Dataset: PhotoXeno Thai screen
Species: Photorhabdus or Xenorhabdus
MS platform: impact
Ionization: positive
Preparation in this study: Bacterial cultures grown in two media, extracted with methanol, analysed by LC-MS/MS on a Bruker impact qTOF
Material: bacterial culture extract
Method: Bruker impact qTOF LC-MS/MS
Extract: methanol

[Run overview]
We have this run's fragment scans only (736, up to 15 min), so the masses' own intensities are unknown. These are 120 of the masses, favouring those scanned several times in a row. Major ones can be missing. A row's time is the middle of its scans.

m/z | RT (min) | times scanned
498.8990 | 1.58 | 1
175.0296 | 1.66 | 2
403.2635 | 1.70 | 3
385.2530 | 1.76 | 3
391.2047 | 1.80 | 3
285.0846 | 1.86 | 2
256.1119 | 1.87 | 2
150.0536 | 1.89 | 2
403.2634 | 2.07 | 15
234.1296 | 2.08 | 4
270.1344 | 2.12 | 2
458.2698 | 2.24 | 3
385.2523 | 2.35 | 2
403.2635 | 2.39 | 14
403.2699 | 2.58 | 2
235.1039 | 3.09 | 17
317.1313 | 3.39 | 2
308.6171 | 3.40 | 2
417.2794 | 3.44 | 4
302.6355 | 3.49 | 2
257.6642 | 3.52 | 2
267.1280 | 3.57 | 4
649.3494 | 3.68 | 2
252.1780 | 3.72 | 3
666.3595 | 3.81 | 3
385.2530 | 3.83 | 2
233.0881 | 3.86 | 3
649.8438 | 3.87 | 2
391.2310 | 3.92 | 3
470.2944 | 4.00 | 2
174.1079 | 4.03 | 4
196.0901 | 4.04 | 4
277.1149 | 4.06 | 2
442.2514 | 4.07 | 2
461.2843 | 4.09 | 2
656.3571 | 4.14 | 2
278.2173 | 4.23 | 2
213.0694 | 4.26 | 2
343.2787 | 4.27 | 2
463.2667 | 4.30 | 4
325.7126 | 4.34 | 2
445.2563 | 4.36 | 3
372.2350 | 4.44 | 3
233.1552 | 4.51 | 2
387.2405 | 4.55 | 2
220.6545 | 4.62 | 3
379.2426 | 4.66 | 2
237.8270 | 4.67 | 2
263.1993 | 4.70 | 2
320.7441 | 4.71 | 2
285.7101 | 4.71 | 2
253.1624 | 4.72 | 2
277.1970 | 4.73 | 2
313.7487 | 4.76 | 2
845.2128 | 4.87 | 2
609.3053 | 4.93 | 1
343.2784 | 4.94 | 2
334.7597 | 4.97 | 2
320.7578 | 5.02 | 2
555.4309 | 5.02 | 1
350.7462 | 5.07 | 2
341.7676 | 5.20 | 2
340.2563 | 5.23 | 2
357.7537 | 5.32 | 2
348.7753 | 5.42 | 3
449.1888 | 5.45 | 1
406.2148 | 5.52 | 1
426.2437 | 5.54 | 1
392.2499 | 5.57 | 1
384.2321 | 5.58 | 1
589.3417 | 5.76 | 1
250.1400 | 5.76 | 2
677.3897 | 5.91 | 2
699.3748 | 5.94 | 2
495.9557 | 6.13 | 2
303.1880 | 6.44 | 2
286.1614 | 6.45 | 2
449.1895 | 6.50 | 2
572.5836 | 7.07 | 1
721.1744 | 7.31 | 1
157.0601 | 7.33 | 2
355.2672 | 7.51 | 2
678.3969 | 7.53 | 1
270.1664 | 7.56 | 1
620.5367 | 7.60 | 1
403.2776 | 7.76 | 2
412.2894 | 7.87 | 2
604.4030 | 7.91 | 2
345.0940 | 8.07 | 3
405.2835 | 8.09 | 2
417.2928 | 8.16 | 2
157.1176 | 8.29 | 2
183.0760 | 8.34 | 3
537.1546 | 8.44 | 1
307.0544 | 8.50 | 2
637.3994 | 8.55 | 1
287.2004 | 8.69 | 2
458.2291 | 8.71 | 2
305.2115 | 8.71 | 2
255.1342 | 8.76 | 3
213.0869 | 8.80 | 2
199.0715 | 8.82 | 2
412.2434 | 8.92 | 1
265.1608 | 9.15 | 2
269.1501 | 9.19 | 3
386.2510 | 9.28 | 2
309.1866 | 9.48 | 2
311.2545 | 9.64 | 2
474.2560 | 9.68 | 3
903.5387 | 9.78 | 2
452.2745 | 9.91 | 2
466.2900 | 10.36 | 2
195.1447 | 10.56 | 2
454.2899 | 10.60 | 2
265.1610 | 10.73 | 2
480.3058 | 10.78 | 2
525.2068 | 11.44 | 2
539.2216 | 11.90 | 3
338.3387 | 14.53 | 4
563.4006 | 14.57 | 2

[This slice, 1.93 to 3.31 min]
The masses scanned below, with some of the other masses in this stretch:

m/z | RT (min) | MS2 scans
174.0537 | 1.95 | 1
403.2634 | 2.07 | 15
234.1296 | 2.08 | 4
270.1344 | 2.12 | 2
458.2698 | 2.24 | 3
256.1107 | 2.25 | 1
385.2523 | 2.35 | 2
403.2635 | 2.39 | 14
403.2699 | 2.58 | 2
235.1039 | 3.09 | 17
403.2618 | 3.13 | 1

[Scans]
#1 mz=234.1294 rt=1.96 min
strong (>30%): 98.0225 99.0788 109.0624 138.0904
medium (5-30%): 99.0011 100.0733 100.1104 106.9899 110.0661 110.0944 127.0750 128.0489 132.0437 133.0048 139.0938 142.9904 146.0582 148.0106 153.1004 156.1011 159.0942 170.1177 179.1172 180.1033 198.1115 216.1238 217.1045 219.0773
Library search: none. Ranked ion formulas (unconfirmed): C10H20NO5+, score 0.45. Low-mass fragments fit 100.1104 C6H14N+.

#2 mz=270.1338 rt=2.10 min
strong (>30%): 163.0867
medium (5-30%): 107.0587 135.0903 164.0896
[M+H]+ of C14H15N5O; a weak lead is Endralazine, NNc1cc2c(nn1)CCN(C(=O)c1ccccc1)C2 or something close to it. This scan alone may not settle the call.
Peak formulas, by exact mass: m/z 163.0867 C9H11N2O+ | m/z 135.0903 C8H11N2+ | m/z 107.0587 C6H7N2+

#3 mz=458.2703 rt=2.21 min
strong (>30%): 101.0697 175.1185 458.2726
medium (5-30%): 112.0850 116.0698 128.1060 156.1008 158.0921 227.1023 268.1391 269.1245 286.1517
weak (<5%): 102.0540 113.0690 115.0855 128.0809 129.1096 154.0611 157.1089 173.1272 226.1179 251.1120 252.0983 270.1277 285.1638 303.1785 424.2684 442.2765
Ion C19H36N7O6+, likely [M+H]+ of C19H35N7O6; structure open. Class: Polypeptides.
Peak formulas, by exact mass: m/z 458.2726 precursor | m/z 285.1638 C11H21N6O3+ | m/z 268.1391 C11H18N5O3+ | m/z 251.1120 C11H15N4O3+ | m/z 226.1179 C10H16N3O3+ | m/z 175.1185 C6H15N4O2+ | m/z 173.1272 C8H17N2O2+ | m/z 158.0921 C6H12N3O2+ | m/z 156.1008 C8H14NO2+ | m/z 154.0611 C6H8N3O2+ | m/z 128.1060 C7H14NO+ | m/z 128.0809 C5H10N3O+ | m/z 116.0698 C5H10NO2+ | m/z 115.0855 C5H11N2O+ | m/z 112.0850 C5H10N3+ | m/z 102.0540 C4H8NO2+ | m/z 101.0697 C4H9N2O+

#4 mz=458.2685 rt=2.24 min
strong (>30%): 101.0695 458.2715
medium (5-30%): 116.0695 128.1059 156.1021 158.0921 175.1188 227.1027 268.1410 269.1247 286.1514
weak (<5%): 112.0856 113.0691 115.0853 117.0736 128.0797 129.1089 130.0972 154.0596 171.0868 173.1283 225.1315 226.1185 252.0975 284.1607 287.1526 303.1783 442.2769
Ion C19H36N7O6+, likely [M+H]+ of C19H35N7O6; structure open. Class: Polypeptides.
Peak formulas, by exact mass: m/z 458.2715 precursor | m/z 226.1185 C10H16N3O3+ | m/z 175.1188 C6H15N4O2+ | m/z 173.1283 C8H17N2O2+ | m/z 171.0868 C6H11N4O2+ | m/z 158.0921 C6H12N3O2+ | m/z 156.1021 C8H14NO2+ | m/z 154.0596 C6H8N3O2+ | m/z 130.0972 C5H12N3O+ | m/z 128.1059 C7H14NO+ | m/z 116.0695 C5H10NO2+ | m/z 115.0853 C5H11N2O+ | m/z 112.0856 C5H10N3+ | m/z 101.0695 C4H9N2O+

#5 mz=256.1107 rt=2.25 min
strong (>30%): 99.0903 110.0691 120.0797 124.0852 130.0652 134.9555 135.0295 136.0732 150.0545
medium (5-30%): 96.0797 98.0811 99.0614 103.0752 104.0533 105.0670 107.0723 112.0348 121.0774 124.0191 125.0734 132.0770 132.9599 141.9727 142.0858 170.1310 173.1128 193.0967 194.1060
Ion formula probably C10H19NNaO5+. Another ion of the same compound would help confirm this.
Peak formulas, by exact mass: m/z 150.0545 C8H8NO2+ | m/z 142.0858 C7H12NO2+ | m/z 141.9727 C2HNNaO5+ | m/z 135.0295 C4H7O5+ | m/z 132.0770 C7H11NNa+ | m/z 130.0652 C9H8N+ | m/z 120.0797 C8H10N+ | m/z 112.0348 C3H7NNaO2+ | m/z 103.0752 C5H11O2+ | m/z 96.0797 C6H10N+

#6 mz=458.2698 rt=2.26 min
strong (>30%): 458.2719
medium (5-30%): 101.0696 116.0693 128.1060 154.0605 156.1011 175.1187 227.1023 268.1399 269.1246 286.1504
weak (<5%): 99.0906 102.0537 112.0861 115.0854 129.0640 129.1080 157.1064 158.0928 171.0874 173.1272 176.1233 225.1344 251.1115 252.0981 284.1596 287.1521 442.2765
Ion C19H36N7O6+, likely [M+H]+ of C19H35N7O6; structure open. Class: Polypeptides.
Peak formulas, by exact mass: m/z 458.2719 precursor | m/z 251.1115 C11H15N4O3+ | m/z 175.1187 C6H15N4O2+ | m/z 173.1272 C8H17N2O2+ | m/z 171.0874 C6H11N4O2+ | m/z 156.1011 C8H14NO2+ | m/z 154.0605 C6H8N3O2+ | m/z 129.0640 C5H9N2O2+ | m/z 128.1060 C7H14NO+ | m/z 116.0693 C5H10NO2+ | m/z 115.0854 C5H11N2O+ | m/z 112.0861 C5H10N3+ | m/z 102.0537 C4H8NO2+ | m/z 101.0696 C4H9N2O+ | m/z 99.0906 C5H11N2+

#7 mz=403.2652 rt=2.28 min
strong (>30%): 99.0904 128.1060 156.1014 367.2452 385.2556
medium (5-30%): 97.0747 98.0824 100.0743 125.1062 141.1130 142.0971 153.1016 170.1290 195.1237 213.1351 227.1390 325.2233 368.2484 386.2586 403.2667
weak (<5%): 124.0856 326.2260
The ion is C17H35N6O5+. Another ion of the same compound would help confirm this.
Peak formulas, by exact mass: m/z 403.2667 precursor | m/z 385.2556 C17H33N6O4+ loss of H2O | m/z 367.2452 C17H31N6O3+ loss of 2 H2O | m/z 325.2233 C16H29N4O3+ loss of CH6N2O2 | m/z 156.1014 C8H14NO2+ | m/z 153.1016 C8H13N2O+ | m/z 142.0971 C6H12N3O+ | m/z 141.1130 C6H13N4+ | m/z 128.1060 C7H14NO+ | m/z 125.1062 C7H13N2+ | m/z 124.0856 C6H10N3+ | m/z 100.0743 C5H10NO+ | m/z 99.0904 C5H11N2+ | m/z 97.0747 C5H9N2+

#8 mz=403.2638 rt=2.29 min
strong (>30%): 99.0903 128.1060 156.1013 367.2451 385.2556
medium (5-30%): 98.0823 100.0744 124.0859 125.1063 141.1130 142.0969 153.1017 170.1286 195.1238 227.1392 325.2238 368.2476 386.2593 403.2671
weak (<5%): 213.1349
The ion is C17H35N6O5+. Another ion of the same compound would help confirm this.
Peak formulas, by exact mass: m/z 403.2671 precursor | m/z 385.2556 C17H33N6O4+ loss of H2O | m/z 367.2451 C17H31N6O3+ loss of 2 H2O | m/z 325.2238 C16H29N4O3+ loss of CH6N2O2 | m/z 170.1286 C8H16N3O+ | m/z 156.1013 C8H14NO2+ | m/z 153.1017 C8H13N2O+ | m/z 142.0969 C6H12N3O+ | m/z 141.1130 C6H13N4+ | m/z 128.1060 C7H14NO+ | m/z 125.1063 C7H13N2+ | m/z 124.0859 C6H10N3+ | m/z 100.0744 C5H10NO+ | m/z 99.0903 C5H11N2+

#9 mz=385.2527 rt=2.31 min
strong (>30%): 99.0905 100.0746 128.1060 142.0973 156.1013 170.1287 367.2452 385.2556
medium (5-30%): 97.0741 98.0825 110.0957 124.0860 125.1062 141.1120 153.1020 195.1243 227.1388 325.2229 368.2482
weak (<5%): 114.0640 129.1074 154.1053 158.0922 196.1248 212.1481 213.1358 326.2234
Ion C17H33N6O4+, likely [M+H]+ of C17H32N6O4; structure open.
Peak formulas, by exact mass: m/z 385.2556 precursor | m/z 367.2452 C17H31N6O3+ loss of H2O | m/z 325.2229 C16H29N4O3+ loss of CH4N2O | m/z 227.1388 C11H19N2O3+ | m/z 212.1481 C9H18N5O+ | m/z 170.1287 C8H16N3O+ | m/z 158.0922 C6H12N3O2+ | m/z 156.1013 C8H14NO2+ | m/z 153.1020 C8H13N2O+ | m/z 142.0973 C6H12N3O+ | m/z 141.1120 C6H13N4+ | m/z 128.1060 C7H14NO+ | m/z 125.1062 C7H13N2+ | m/z 124.0860 C6H10N3+ | m/z 110.0957 C7H12N+ | m/z 100.0746 C5H10NO+ | m/z 99.0905 C5H11N2+ | m/z 97.0741 C5H9N2+

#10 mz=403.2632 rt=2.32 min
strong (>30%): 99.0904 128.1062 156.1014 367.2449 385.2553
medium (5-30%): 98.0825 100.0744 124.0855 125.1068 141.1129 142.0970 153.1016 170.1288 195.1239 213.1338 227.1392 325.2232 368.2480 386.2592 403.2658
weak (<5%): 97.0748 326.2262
The ion is C17H35N6O5+. Another ion of the same compound would help confirm this.
Peak formulas, by exact mass: m/z 403.2658 precursor | m/z 385.2553 C17H33N6O4+ loss of H2O | m/z 367.2449 C17H31N6O3+ loss of 2 H2O | m/z 325.2232 C16H29N4O3+ loss of CH6N2O2 | m/z 213.1338 C9H17N4O2+ | m/z 170.1288 C8H16N3O+ | m/z 156.1014 C8H14NO2+ | m/z 153.1016 C8H13N2O+ | m/z 142.0970 C6H12N3O+ | m/z 141.1129 C6H13N4+ | m/z 128.1062 C7H14NO+ | m/z 125.1068 C7H13N2+ | m/z 124.0855 C6H10N3+ | m/z 100.0744 C5H10NO+ | m/z 99.0904 C5H11N2+ | m/z 97.0748 C5H9N2+

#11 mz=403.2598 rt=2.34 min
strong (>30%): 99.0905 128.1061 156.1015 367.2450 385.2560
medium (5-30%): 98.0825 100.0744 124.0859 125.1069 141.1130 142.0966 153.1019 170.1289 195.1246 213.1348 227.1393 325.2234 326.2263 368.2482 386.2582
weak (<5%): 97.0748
Ion formula probably C17H35N6O5+. Another ion of the same compound would help confirm this.
Peak formulas, by exact mass: m/z 385.2560 C17H33N6O4+ loss of H2O | m/z 367.2450 C17H31N6O3+ loss of 2 H2O | m/z 325.2234 C16H29N4O3+ loss of CH6N2O2 | m/z 170.1289 C8H16N3O+ | m/z 156.1015 C8H14NO2+ | m/z 153.1019 C8H13N2O+ | m/z 142.0966 C6H12N3O+ | m/z 141.1130 C6H13N4+ | m/z 128.1061 C7H14NO+ | m/z 125.1069 C7H13N2+ | m/z 124.0859 C6H10N3+ | m/z 100.0744 C5H10NO+ | m/z 99.0905 C5H11N2+ | m/z 97.0748 C5H9N2+

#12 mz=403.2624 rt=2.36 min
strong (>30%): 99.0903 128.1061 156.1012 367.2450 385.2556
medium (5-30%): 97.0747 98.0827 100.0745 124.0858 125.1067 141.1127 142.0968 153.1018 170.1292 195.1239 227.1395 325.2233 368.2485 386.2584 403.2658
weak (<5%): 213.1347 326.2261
The ion is C17H35N6O5+. Another ion of the same compound would help confirm this.
Peak formulas, by exact mass: m/z 403.2658 precursor | m/z 385.2556 C17H33N6O4+ loss of H2O | m/z 367.2450 C17H31N6O3+ loss of 2 H2O | m/z 325.2233 C16H29N4O3+ loss of CH6N2O2 | m/z 156.1012 C8H14NO2+ | m/z 153.1018 C8H13N2O+ | m/z 142.0968 C6H12N3O+ | m/z 141.1127 C6H13N4+ | m/z 128.1061 C7H14NO+ | m/z 125.1067 C7H13N2+ | m/z 124.0858 C6H10N3+ | m/z 100.0745 C5H10NO+ | m/z 99.0903 C5H11N2+ | m/z 97.0747 C5H9N2+

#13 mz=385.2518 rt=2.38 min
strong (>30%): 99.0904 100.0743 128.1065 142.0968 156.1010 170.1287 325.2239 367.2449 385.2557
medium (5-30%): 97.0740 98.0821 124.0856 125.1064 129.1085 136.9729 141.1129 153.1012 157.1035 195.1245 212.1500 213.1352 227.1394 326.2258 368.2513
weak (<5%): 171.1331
Ion C17H33N6O4+, likely [M+H]+ of C17H32N6O4; structure open. Class: Carboxylic acids and derivatives.
Peak formulas, by exact mass: m/z 385.2557 precursor | m/z 367.2449 C17H31N6O3+ loss of H2O | m/z 325.2239 C16H29N4O3+ loss of CH4N2O | m/z 212.1500 C9H18N5O+ | m/z 170.1287 C8H16N3O+ | m/z 156.1010 C8H14NO2+ | m/z 153.1012 C8H13N2O+ | m/z 142.0968 C6H12N3O+ | m/z 141.1129 C6H13N4+ | m/z 128.1065 C7H14NO+ | m/z 125.1064 C7H13N2+ | m/z 124.0856 C6H10N3+ | m/z 100.0743 C5H10NO+ | m/z 99.0904 C5H11N2+ | m/z 97.0740 C5H9N2+

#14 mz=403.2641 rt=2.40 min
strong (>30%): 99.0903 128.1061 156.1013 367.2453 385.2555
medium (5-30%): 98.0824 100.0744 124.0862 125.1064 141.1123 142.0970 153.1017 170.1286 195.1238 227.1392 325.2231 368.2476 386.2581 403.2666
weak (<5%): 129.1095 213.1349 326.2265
The ion is C17H35N6O5+. Another ion of the same compound would help confirm this.
Peak formulas, by exact mass: m/z 403.2666 precursor | m/z 385.2555 C17H33N6O4+ loss of H2O | m/z 367.2453 C17H31N6O3+ loss of 2 H2O | m/z 325.2231 C16H29N4O3+ loss of CH6N2O2 | m/z 170.1286 C8H16N3O+ | m/z 156.1013 C8H14NO2+ | m/z 153.1017 C8H13N2O+ | m/z 142.0970 C6H12N3O+ | m/z 141.1123 C6H13N4+ | m/z 128.1061 C7H14NO+ | m/z 125.1064 C7H13N2+ | m/z 124.0862 C6H10N3+ | m/z 100.0744 C5H10NO+ | m/z 99.0903 C5H11N2+

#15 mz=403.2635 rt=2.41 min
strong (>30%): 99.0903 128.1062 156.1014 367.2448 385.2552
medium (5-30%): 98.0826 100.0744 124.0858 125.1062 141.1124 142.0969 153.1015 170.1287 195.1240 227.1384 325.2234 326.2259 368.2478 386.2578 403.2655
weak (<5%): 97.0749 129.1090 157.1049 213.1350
The ion is C17H35N6O5+. Another ion of the same compound would help confirm this.
Peak formulas, by exact mass: m/z 403.2655 precursor | m/z 385.2552 C17H33N6O4+ loss of H2O | m/z 367.2448 C17H31N6O3+ loss of 2 H2O | m/z 325.2234 C16H29N4O3+ loss of CH6N2O2 | m/z 227.1384 C11H19N2O3+ | m/z 195.1240 C9H15N4O+ | m/z 170.1287 C8H16N3O+ | m/z 156.1014 C8H14NO2+ | m/z 153.1015 C8H13N2O+ | m/z 142.0969 C6H12N3O+ | m/z 141.1124 C6H13N4+ | m/z 128.1062 C7H14NO+ | m/z 125.1062 C7H13N2+ | m/z 124.0858 C6H10N3+ | m/z 100.0744 C5H10NO+ | m/z 99.0903 C5H11N2+ | m/z 97.0749 C5H9N2+

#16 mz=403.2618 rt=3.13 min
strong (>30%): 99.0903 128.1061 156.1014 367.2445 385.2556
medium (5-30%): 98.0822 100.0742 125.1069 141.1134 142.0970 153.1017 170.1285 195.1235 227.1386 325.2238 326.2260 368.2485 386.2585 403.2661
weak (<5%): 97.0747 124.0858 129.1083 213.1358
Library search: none. Formula: undetermined. Neutral losses: 2 H2O to 367.2445. Low-mass fragments fit 99.0903 C5H11N2+.

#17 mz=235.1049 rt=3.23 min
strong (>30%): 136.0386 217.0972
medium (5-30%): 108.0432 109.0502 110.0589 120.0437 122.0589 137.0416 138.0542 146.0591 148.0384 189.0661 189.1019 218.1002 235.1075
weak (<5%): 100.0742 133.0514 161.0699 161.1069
Ion C12H15N2O3+, likely [M+H]+ of C12H14N2O3; structure open.
Peak formulas, by exact mass: m/z 235.1075 precursor | m/z 217.0972 C12H13N2O2+ loss of H2O | m/z 189.1019 C11H13N2O+ loss of CH2O2 | m/z 189.0661 C10H9N2O2+ loss of C2H6O | m/z 161.1069 C10H13N2+ loss of C2H2O3 | m/z 161.0699 C9H9N2O+ loss of C3H6O2 | m/z 148.0384 C8H6NO2+ loss of C4H9NO | m/z 146.0591 C9H8NO+ loss of C3H7NO2 | m/z 138.0542 C7H8NO2+ loss of C5H7NO | m/z 136.0386 C7H6NO2+ loss of C5H9NO | m/z 122.0589 C7H8NO+ | m/z 120.0437 C7H6NO+ | m/z 110.0589 C6H8NO+ | m/z 108.0432 C6H6NO+ | m/z 100.0742 C5H10NO+

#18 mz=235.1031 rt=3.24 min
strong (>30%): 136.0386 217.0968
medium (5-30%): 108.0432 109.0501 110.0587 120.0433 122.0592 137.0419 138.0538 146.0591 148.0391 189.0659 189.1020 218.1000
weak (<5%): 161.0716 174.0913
Ion C12H15N2O3+, likely [M+H]+ of C12H14N2O3; structure open.
Peak formulas, by exact mass: m/z 217.0968 C12H13N2O2+ loss of H2O | m/z 189.1020 C11H13N2O+ loss of CH2O2 | m/z 189.0659 C10H9N2O2+ loss of C2H6O | m/z 174.0913 C11H12NO+ loss of CH3NO2 | m/z 161.0716 C9H9N2O+ loss of C3H6O2 | m/z 148.0391 C8H6NO2+ loss of C4H9NO | m/z 146.0591 C9H8NO+ loss of C3H7NO2 | m/z 138.0538 C7H8NO2+ loss of C5H7NO | m/z 136.0386 C7H6NO2+ loss of C5H9NO | m/z 122.0592 C7H8NO+ | m/z 120.0433 C7H6NO+ | m/z 110.0587 C6H8NO+ | m/z 108.0432 C6H6NO+

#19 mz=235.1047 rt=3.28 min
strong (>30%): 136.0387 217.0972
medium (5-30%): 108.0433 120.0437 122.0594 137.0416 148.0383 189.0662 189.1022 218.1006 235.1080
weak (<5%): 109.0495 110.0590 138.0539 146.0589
Ion C12H15N2O3+, likely [M+H]+ of C12H14N2O3; structure open.
Peak formulas, by exact mass: m/z 235.1080 precursor | m/z 217.0972 C12H13N2O2+ loss of H2O | m/z 189.1022 C11H13N2O+ loss of CH2O2 | m/z 189.0662 C10H9N2O2+ loss of C2H6O | m/z 148.0383 C8H6NO2+ loss of C4H9NO | m/z 146.0589 C9H8NO+ loss of C3H7NO2 | m/z 138.0539 C7H8NO2+ loss of C5H7NO | m/z 136.0387 C7H6NO2+ loss of C5H9NO | m/z 122.0594 C7H8NO+ | m/z 120.0437 C7H6NO+ | m/z 110.0590 C6H8NO+ | m/z 108.0433 C6H6NO+

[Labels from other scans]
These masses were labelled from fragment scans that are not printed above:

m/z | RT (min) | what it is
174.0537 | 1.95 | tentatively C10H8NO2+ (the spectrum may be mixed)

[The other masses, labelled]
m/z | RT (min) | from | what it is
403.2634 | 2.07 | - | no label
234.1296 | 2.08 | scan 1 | no label
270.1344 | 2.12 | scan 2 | tentatively Endralazine or an isomer, C14H15N5O [M+H]+
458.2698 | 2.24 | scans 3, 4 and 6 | probably C19H35N7O6 [M+H]+
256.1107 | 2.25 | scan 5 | tentatively C10H19NNaO5+
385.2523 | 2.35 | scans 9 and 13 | probably C17H32N6O4 [M+H]+
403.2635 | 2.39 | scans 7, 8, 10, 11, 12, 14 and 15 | probably C17H35N6O5+
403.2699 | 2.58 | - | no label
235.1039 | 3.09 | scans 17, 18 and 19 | probably C12H14N2O3 [M+H]+
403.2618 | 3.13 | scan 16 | no label